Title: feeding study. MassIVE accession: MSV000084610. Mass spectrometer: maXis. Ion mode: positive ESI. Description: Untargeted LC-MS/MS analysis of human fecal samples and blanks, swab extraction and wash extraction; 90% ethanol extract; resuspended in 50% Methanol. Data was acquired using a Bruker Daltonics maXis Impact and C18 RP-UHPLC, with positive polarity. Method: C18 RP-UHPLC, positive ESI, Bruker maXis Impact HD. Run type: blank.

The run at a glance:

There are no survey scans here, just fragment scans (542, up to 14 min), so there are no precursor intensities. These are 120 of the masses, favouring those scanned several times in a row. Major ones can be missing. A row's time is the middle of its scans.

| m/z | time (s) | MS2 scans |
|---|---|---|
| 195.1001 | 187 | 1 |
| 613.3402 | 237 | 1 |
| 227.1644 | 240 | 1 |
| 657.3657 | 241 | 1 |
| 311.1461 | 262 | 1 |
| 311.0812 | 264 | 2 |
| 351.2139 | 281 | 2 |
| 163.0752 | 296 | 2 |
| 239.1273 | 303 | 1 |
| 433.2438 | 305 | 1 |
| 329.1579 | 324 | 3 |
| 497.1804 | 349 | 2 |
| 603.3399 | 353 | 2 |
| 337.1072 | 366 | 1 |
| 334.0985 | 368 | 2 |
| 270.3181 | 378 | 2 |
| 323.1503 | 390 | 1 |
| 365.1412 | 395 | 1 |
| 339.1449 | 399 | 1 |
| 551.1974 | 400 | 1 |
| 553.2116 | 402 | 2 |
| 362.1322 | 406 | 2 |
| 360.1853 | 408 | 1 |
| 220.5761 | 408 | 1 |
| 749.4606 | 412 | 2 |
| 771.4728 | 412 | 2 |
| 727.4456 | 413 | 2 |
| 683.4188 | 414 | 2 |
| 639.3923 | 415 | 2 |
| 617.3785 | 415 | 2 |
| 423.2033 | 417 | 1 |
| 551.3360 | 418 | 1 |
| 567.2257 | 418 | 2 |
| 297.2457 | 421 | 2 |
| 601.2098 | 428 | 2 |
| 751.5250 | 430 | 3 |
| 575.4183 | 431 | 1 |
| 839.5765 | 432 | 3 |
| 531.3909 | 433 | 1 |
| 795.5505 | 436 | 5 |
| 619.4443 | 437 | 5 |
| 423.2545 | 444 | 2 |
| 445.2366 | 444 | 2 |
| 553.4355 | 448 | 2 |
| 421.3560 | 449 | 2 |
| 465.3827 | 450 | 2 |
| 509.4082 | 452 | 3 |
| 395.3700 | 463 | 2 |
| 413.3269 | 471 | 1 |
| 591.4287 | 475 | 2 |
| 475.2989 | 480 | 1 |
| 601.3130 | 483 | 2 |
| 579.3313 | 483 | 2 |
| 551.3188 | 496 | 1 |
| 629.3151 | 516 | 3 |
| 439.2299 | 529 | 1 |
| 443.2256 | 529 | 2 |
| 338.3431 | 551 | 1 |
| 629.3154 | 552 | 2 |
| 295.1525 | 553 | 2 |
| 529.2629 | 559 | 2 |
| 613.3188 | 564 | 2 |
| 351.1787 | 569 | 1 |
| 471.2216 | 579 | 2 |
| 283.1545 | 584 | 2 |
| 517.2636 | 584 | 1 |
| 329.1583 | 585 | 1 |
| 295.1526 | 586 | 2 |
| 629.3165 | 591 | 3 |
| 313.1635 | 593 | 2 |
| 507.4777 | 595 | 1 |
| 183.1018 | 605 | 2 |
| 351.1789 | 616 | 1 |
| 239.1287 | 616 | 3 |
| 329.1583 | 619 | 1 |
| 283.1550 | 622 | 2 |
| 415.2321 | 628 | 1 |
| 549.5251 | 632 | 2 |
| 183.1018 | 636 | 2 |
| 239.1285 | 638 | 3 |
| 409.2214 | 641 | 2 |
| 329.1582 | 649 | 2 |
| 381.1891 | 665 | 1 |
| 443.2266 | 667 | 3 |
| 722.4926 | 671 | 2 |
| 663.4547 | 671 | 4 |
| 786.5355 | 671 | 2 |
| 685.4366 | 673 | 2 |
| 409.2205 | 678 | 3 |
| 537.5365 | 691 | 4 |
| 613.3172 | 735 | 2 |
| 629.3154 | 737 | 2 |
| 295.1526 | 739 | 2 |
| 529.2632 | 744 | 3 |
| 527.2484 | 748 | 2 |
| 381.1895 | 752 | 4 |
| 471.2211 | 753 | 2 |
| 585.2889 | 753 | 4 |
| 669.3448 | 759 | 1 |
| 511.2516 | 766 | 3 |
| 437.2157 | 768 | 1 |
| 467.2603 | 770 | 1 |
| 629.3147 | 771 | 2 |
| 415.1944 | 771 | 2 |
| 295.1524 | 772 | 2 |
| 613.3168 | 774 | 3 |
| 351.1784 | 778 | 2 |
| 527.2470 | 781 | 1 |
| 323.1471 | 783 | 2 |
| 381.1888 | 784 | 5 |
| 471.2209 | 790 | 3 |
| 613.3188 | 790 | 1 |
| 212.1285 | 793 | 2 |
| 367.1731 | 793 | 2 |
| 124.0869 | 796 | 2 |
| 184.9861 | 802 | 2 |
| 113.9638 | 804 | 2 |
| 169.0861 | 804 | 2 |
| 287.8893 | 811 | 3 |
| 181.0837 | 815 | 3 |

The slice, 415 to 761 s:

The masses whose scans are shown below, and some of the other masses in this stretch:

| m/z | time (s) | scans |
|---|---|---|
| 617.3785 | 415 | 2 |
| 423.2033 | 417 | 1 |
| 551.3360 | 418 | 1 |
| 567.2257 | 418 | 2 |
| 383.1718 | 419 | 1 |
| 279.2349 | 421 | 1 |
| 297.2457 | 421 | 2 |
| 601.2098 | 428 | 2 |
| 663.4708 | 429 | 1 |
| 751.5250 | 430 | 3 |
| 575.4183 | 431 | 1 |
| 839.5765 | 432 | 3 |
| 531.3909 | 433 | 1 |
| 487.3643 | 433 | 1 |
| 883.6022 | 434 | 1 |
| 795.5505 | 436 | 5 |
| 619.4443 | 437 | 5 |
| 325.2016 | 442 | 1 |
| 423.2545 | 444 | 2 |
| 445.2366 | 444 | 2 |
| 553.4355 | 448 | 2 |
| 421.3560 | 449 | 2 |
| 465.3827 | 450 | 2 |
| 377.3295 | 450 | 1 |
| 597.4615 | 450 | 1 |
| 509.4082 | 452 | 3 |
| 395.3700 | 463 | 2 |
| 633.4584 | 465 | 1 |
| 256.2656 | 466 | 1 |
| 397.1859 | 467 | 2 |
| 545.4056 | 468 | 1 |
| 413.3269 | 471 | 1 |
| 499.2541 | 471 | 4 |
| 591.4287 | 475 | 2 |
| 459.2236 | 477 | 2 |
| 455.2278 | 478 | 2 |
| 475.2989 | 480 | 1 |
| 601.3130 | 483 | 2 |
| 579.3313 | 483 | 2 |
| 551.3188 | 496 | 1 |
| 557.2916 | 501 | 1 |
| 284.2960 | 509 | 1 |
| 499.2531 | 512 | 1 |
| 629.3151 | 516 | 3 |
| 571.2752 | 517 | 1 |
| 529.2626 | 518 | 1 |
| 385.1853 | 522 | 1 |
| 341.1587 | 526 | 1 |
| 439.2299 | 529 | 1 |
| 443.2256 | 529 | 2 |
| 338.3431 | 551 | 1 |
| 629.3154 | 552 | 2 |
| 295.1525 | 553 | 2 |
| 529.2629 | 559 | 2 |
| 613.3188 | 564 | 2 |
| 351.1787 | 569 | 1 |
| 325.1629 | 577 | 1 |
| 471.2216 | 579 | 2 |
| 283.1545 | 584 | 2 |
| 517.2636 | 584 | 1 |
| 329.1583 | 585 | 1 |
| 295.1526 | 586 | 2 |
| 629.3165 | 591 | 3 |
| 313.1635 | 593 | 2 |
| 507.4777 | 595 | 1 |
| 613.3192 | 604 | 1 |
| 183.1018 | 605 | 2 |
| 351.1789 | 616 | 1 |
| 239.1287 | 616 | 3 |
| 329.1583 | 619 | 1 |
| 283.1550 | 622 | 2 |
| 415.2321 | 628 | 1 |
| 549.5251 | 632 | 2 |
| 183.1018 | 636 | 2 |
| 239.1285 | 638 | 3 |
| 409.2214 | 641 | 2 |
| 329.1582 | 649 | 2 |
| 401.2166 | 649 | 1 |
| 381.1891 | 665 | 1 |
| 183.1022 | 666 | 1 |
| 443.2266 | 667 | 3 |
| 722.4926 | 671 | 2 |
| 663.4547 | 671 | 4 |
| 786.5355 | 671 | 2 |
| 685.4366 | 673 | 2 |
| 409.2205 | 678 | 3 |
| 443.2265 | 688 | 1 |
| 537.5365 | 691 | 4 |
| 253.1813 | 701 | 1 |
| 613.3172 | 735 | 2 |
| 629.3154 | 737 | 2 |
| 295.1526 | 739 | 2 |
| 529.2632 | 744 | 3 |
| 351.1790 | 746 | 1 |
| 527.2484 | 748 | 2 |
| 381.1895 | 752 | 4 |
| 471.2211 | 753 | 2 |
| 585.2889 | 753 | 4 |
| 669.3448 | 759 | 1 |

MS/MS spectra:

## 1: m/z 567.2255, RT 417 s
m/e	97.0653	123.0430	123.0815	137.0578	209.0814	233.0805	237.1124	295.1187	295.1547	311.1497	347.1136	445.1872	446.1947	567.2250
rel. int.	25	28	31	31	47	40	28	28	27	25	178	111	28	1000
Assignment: Candidate ion formulas, none certain: C31H35O10+, score 0.16.

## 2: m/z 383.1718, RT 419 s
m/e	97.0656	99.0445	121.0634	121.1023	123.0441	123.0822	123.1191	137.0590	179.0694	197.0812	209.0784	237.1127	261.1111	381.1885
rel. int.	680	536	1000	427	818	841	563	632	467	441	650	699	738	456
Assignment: Tentative composition C19H27O8+. The call may need more than this one scan.
Peak formulas, by exact mass: 261.1111 C15H17O4+; 99.0445 C5H7O2+; 97.0656 C6H9O+

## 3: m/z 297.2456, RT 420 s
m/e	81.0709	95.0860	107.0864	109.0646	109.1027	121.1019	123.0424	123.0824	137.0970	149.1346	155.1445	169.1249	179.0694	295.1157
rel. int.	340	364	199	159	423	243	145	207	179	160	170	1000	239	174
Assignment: Tentative composition C18H33O3+. A better scan would help confirm this.
Peak formulas, by exact mass: 155.1445 C10H19O+; 109.1027 C8H13+; 109.0646 C7H9O+; 107.0864 C8H11+; 95.0860 C7H11+; 81.0709 C6H9+

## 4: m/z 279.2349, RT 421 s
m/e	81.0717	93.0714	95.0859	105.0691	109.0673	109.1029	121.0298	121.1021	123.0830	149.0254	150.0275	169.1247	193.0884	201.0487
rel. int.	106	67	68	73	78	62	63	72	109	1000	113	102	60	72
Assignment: Tentative composition C18H31O2+. A better scan would help confirm this. Some main peaks are unassigned, so the spectrum may be mixed.

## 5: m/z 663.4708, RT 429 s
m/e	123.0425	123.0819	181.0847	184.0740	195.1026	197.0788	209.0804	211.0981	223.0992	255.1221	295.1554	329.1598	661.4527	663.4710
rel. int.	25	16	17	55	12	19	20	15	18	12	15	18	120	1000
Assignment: Candidate ion formulas, none certain: C35H67O11+, score 0.20.

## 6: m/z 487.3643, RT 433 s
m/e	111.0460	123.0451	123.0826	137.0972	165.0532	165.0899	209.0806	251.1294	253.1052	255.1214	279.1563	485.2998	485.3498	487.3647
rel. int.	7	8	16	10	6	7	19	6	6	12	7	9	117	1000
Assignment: Tentative composition C25H52NaO7+. This ion alone may not settle the call.

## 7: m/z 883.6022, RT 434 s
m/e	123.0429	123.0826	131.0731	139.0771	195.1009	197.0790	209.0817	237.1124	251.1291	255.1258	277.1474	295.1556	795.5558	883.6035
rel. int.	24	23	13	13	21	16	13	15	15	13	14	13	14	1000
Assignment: Tentative composition C54H84NaO8+. This ion alone may not settle the call.

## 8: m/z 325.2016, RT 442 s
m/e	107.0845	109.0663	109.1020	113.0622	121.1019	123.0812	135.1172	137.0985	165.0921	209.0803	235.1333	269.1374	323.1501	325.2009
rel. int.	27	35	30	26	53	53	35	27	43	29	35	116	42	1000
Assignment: Tentative composition C16H30NaO5+. The call may need more than this one scan.
Peak formulas, by exact mass: 325.2009 C16H30NaO5+ (precursor); 269.1374 C12H22NaO5+ (loss of C4H8); 165.0921 C10H13O2+; 135.1172 C10H15+; 109.1020 C8H13+; 109.0663 C7H9O+

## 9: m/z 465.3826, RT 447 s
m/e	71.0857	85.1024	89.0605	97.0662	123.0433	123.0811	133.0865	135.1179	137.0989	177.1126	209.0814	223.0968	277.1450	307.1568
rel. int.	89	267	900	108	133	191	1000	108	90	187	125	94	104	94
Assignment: Low-mass fragments fit 135.1179 C10H15+, 97.0662 C6H9O+, 89.0605 C4H9O2+, 85.1024 C6H13+, 71.0857 C5H11+. Commonly read as 89.0605 (polyethylene glycol unit), though other structures fit.

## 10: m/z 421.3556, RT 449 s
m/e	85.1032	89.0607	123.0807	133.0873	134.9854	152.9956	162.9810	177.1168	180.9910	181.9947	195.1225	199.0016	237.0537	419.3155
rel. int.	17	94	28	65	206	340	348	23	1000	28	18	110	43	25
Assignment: Tentative composition C23H49O6+. Some main peaks are unassigned, so the spectrum may be mixed.

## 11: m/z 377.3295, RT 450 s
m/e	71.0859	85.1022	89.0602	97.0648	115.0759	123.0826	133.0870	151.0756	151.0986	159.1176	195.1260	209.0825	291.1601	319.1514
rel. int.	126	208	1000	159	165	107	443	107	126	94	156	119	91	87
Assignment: Low-mass fragments fit 89.0602 C4H9O2+, 85.1022 C6H13+, 71.0859 C5H11+. Commonly read as 89.0602 (polyethylene glycol unit), though other structures fit.

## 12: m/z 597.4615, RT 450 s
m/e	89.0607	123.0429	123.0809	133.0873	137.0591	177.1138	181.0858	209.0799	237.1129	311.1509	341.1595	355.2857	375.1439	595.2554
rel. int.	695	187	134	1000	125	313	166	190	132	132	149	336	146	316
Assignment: Tentative composition C31H65O10+. The call may need more than this one scan.
Chance of each structure for C31H64O10 [M+H]+: CCCCOC(C)COC(C)COC(C)COC(C)COC(C)COC(C)COC(C)COC(C)COC(C)CO, p=7%; CCCCOCC(C)OCC(C)OCC(C)OCC(C)OCC(C)OCC(C)OCC(C)OCC(C)OCC(C)O, p=7%; none of these, p=86%
Peak formulas, by exact mass: 177.1138 C8H17O4+; 133.0873 C6H13O3+; 89.0607 C4H9O2+

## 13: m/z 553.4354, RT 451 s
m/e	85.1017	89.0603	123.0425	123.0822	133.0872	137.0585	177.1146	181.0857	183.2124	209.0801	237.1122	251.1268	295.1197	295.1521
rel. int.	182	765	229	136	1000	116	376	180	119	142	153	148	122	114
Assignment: Low-mass fragments fit 89.0603 C4H9O2+, 85.1017 C6H13+. Commonly read as 89.0603 (polyethylene glycol unit), though other structures fit.

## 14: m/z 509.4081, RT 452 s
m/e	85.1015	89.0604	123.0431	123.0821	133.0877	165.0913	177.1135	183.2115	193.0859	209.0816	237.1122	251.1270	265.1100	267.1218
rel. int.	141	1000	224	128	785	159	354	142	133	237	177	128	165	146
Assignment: Low-mass fragments fit 89.0604 C4H9O2+, 85.1015 C6H13+. Commonly read as 89.0604 (polyethylene glycol unit), though other structures fit.

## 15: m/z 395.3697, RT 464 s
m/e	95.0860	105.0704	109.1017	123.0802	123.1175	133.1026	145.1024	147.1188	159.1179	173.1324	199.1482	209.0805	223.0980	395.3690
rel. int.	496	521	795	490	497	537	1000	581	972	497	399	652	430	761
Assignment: Tentative composition C29H47+. A better scan would help confirm this.
Chance of each structure: Ikshusterol, CCC(CCC(C)C1CCC2C3C(O)C=C4CC(O)CCC4(C)C3CCC12C)C(C)C as [M+H-2H2O]+, p=13%; Stigmast-4-ene-3,6-diol, CCC(CCC(C)C1CCC2C3CC(O)C4=CC(O)CCC4(C)C3CCC12C)C(C)C as [M+H-2H2O]+, p=3%; CCC(CCC(C)C1CCC2C3C=CC4=CC=CCC4(C)C3CCC12C)C(C)C as [M+H]+, p=3%; none of these, p=81%
Peak formulas, by exact mass: 395.3690 C29H47+ (precursor); 199.1482 C15H19+; 173.1324 C13H17+; 159.1179 C12H15+; 145.1024 C11H13+; 133.1026 C10H13+; 123.1175 C9H15+; 109.1017 C8H13+; 105.0704 C8H9+; 95.0860 C7H11+

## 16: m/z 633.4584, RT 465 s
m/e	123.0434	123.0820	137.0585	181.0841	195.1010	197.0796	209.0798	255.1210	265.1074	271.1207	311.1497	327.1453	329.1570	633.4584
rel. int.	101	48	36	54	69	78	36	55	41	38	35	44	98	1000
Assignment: Not annotated.

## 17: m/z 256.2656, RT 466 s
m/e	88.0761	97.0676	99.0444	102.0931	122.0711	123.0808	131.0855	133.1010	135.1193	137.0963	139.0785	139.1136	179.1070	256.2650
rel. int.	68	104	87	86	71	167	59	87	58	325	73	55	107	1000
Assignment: Composition C16H34NO+; not identified further. A better scan would help confirm this.

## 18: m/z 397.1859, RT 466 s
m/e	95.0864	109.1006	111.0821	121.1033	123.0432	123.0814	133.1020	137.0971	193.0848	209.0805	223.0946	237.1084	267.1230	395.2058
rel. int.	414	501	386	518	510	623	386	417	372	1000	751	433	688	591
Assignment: Low-mass fragments fit 111.0821 C7H11O+, 95.0864 C7H11+. Candidate ion formulas, none certain: C21H25N4O4+, score 0.19.

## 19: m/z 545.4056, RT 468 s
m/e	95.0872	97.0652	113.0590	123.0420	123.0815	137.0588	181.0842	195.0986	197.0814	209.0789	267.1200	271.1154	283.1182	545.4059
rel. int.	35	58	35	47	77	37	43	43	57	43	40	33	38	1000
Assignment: Low-mass fragments fit 95.0872 C7H11+.

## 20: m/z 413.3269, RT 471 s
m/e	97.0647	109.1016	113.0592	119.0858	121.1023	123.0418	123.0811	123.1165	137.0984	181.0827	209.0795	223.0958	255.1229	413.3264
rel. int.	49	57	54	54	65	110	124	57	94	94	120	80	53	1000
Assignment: Low-mass fragments fit 119.0858 C9H11+, 109.1016 C8H13+.

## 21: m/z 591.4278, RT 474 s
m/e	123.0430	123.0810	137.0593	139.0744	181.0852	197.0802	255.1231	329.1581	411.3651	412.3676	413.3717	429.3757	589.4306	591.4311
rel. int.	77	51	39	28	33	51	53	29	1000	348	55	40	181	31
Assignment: C35H59O7+; most likely C35H58O7 as [M+H]+. No structure assigned.
Chance of each structure for C35H58O7 [M+H]+: CCC(CCC(C)C1CCC2C3C(=O)C=C4CC(OC5OC(CO)C(O)C(O)C5O)CCC4(C)C3CCC12C)C(C)C, p=47%; none of these, p=53%
Peak formulas, by exact mass: 591.4311 C35H59O7+ (precursor); 429.3757 C29H49O2+; 411.3651 C29H47O+

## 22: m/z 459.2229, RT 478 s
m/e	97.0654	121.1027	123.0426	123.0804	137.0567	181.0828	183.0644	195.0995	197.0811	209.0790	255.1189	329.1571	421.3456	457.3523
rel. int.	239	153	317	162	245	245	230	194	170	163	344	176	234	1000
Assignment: No confident match or formula.

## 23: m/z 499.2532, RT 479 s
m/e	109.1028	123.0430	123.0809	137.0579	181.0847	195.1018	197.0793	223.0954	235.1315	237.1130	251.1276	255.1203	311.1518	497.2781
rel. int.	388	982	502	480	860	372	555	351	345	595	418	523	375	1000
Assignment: Low-mass fragments fit 109.1028 C8H13+.

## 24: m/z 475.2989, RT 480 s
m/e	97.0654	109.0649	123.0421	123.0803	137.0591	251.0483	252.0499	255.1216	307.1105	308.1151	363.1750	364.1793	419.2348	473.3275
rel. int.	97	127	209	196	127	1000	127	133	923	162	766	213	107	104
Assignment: Tentative composition C28H44O4P+. Likely class: Organic phosphoric acids and derivatives.
Peak formulas, by exact mass: 419.2348 C24H36O4P+ (loss of C4H8); 363.1750 C20H28O4P+; 307.1105 C16H20O4P+; 109.0649 C7H9O+; 97.0654 C6H9O+

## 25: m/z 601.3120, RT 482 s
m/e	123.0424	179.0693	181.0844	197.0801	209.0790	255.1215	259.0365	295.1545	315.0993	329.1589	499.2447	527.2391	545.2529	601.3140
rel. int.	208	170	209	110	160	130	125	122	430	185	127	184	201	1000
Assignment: Neutral losses: C4H8 to 545.2529. Candidate ion formulas, none certain: C35H46NaO7+, score 0.10.

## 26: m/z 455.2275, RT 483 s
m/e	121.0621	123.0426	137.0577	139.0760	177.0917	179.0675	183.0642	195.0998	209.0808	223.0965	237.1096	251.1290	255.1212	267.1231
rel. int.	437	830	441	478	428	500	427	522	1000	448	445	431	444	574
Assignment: C21H36NaO9+; most likely C21H36O9 as [M+Na]+. No structure assigned. A better scan would help confirm this.
Peak formulas, by exact mass: 139.0760 C8H11O2+

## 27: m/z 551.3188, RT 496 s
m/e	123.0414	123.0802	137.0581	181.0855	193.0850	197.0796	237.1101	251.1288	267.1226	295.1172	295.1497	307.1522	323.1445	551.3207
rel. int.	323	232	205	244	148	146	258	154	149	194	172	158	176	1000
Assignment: Candidate ion formulas, none certain: C28H48NaO9+, score 0.14.

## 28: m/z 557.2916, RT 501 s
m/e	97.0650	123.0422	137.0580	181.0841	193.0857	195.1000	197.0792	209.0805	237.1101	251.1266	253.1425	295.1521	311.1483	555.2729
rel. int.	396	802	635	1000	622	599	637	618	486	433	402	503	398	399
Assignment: Candidate ion formulas, none certain: C26H46NaO11+, score 0.11.

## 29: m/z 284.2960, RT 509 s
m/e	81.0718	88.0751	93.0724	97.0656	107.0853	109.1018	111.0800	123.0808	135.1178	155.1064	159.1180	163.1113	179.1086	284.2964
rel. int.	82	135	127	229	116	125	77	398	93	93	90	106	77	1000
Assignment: Tentative composition C18H38NO+.

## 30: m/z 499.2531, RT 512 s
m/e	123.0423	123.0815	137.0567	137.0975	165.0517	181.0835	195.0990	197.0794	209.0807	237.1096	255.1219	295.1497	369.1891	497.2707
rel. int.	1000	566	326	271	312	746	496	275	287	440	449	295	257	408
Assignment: Tentative composition C23H40NaO10+.
Peak formulas, by exact mass: 165.0517 C7H10NaO3+

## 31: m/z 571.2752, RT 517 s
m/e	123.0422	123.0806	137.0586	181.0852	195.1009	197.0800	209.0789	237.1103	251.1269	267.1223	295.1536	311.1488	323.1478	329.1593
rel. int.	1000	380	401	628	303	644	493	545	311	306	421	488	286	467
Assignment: Unassigned.

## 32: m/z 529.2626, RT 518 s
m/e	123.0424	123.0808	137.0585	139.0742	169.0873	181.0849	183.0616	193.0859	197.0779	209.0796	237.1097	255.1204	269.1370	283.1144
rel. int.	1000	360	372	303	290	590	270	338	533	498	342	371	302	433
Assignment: Candidate ion formulas, none certain: C24H42NaO11+, score 0.14.

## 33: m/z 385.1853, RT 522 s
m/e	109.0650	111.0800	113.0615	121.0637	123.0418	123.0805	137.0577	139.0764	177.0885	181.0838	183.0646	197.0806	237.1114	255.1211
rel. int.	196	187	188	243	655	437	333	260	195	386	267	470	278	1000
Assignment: Candidate ion formulas, none certain: C17H30NaO8+, score 0.09.

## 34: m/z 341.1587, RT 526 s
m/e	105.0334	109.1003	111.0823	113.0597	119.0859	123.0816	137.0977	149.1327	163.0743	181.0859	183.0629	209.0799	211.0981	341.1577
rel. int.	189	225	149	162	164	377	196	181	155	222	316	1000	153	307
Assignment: Low-mass fragments fit 149.1327 C11H17+, 119.0859 C9H11+.

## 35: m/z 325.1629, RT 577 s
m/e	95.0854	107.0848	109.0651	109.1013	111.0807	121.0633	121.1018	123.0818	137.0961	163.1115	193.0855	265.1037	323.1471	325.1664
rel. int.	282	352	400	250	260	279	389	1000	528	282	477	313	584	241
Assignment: Neutral losses: C6H10O5 to 163.1115. Candidate ion formulas, none certain: C15H26NaO6+, score 0.11; C15H24F3O4+, score 0.09.

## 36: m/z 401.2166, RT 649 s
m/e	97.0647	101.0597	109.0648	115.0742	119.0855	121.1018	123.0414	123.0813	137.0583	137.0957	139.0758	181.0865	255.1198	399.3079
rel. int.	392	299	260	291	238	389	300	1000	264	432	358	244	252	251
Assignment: Unassigned.

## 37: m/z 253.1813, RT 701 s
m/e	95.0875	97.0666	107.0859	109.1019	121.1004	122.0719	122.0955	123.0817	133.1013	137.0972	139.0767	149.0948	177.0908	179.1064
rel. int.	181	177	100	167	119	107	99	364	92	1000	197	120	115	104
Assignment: C15H25O3+; most likely C15H24O3 as [M+H]+. No structure assigned.
Peak formulas, by exact mass: 149.0948 C10H13O+; 139.0767 C8H11O2+; 133.1013 C10H13+; 109.1019 C8H13+; 107.0859 C8H11+

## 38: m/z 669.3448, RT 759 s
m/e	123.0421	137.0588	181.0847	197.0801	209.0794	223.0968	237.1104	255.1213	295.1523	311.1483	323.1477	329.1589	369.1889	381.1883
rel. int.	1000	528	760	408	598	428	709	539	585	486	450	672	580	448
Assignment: Candidate ion formulas, none certain: C32H54NaO13+, score 0.12.

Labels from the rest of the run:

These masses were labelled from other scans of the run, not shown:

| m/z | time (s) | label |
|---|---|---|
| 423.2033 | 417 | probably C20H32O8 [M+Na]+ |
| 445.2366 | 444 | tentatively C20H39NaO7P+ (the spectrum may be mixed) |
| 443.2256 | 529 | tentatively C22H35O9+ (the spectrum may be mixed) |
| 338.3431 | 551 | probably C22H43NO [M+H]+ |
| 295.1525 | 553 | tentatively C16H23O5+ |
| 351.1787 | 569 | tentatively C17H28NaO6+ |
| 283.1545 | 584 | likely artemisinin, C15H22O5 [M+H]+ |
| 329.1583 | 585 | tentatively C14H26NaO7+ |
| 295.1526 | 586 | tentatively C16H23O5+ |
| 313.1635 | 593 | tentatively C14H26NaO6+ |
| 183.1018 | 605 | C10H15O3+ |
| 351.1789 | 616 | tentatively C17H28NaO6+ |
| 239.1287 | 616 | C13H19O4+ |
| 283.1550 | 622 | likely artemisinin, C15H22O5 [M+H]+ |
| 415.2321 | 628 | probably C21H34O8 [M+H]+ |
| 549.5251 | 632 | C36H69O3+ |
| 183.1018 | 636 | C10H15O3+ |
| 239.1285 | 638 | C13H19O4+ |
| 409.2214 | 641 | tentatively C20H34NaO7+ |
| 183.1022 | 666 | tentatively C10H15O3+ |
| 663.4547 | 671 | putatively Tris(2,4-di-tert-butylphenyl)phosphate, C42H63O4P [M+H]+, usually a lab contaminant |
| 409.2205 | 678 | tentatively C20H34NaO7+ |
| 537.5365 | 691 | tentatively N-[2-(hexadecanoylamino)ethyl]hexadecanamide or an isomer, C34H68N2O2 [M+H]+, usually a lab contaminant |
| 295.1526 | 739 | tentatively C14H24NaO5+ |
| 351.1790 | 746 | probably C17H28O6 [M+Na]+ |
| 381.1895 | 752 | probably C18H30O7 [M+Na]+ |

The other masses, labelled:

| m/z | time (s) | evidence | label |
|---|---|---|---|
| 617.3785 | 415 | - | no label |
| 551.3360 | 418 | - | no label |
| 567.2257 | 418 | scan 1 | no label |
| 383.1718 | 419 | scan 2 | tentatively C19H27O8+ |
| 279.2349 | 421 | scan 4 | tentatively C18H31O2+ (the spectrum may be mixed) |
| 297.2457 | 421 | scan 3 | tentatively C18H33O3+ |
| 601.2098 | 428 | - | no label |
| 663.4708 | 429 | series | likely an ethoxylated polymer, in a series 44.026 Da apart in neutral mass |
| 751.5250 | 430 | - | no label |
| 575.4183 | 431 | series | likely an ethoxylated polymer, in a series 44.026 Da apart in neutral mass |
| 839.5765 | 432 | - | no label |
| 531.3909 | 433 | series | likely an ethoxylated polymer, in a series 44.026 Da apart in neutral mass |
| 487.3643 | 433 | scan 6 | tentatively C25H52NaO7+, in a PEG-type series, so probably a contaminant |
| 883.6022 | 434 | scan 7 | tentatively C54H84NaO8+ |
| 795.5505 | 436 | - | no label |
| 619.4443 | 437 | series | likely an ethoxylated polymer, in a series 44.026 Da apart in neutral mass |
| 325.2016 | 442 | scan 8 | tentatively C16H30NaO5+ |
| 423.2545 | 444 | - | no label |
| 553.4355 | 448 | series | likely an ethoxylated polymer, in a series 44.026 Da apart in neutral mass |
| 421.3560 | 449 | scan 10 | tentatively C23H49O6+ (the spectrum may be mixed), in a PEG-type series, so probably a contaminant |
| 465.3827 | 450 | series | likely an ethoxylated polymer, in a series 44.026 Da apart in neutral mass |
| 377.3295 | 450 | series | likely an ethoxylated polymer, in a series 44.026 Da apart in neutral mass |
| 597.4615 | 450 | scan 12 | tentatively C31H65O10+, in a PEG-type series, so probably a contaminant |
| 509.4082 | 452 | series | likely an ethoxylated polymer, in a series 44.026 Da apart in neutral mass |
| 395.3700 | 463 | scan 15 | tentatively C29H47+ |
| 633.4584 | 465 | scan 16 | no label |
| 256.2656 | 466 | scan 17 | probably C16H34NO+ |
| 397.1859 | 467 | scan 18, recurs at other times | no label (perhaps background, or a peak's tail) |
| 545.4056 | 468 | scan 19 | no label |
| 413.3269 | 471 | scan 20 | no label |
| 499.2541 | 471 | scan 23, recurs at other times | no label (perhaps background, or a peak's tail) |
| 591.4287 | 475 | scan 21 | probably C35H58O7 [M+H]+ |
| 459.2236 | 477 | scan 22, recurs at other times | no label (perhaps background, or a peak's tail) |
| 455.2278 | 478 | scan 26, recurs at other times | probably C21H36O9 [M+Na]+ (perhaps background, or a peak's tail) |
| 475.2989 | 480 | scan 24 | tentatively C28H44O4P+ |
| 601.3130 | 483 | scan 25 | no label |
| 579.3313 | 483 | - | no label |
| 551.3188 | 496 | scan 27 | no label |
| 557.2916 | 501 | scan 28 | no label |
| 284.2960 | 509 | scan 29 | tentatively C18H38NO+ |
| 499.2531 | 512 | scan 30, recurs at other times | tentatively C23H40NaO10+ (perhaps background, or a peak's tail) |
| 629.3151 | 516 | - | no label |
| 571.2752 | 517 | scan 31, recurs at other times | no label (perhaps background, or a peak's tail) |
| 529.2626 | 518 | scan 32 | no label |
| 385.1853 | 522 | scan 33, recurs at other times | no label (perhaps background, or a peak's tail) |
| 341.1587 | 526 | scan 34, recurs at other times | no label (perhaps background, or a peak's tail) |
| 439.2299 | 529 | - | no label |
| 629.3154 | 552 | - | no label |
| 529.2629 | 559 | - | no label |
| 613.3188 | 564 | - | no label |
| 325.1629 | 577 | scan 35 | no label |
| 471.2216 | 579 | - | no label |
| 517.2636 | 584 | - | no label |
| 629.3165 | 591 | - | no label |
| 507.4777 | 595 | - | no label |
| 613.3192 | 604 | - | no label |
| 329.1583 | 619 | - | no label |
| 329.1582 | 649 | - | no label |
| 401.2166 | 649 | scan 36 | no label |
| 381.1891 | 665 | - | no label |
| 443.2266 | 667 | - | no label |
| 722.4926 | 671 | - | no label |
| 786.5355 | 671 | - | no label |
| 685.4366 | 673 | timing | probably [M+Na]+ of the molecule that gives 663.4547 (putatively Tris(2,4-di-tert-butylphenyl)phosphate), usually a lab contaminant |
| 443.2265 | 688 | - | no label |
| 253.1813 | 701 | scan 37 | probably C15H24O3 [M+H]+ |
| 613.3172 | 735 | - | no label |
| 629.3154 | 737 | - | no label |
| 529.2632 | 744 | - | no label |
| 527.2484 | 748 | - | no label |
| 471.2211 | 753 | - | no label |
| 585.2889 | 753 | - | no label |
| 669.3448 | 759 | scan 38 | no label |

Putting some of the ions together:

- At 671 s, 2 masses probably come from one molecule, putatively Tris(2,4-di-tert-butylphenyl)phosphate (C42H63O4P), usually a lab contaminant: 663.4547 [M+H]+ and 685.4366 [M+Na]+.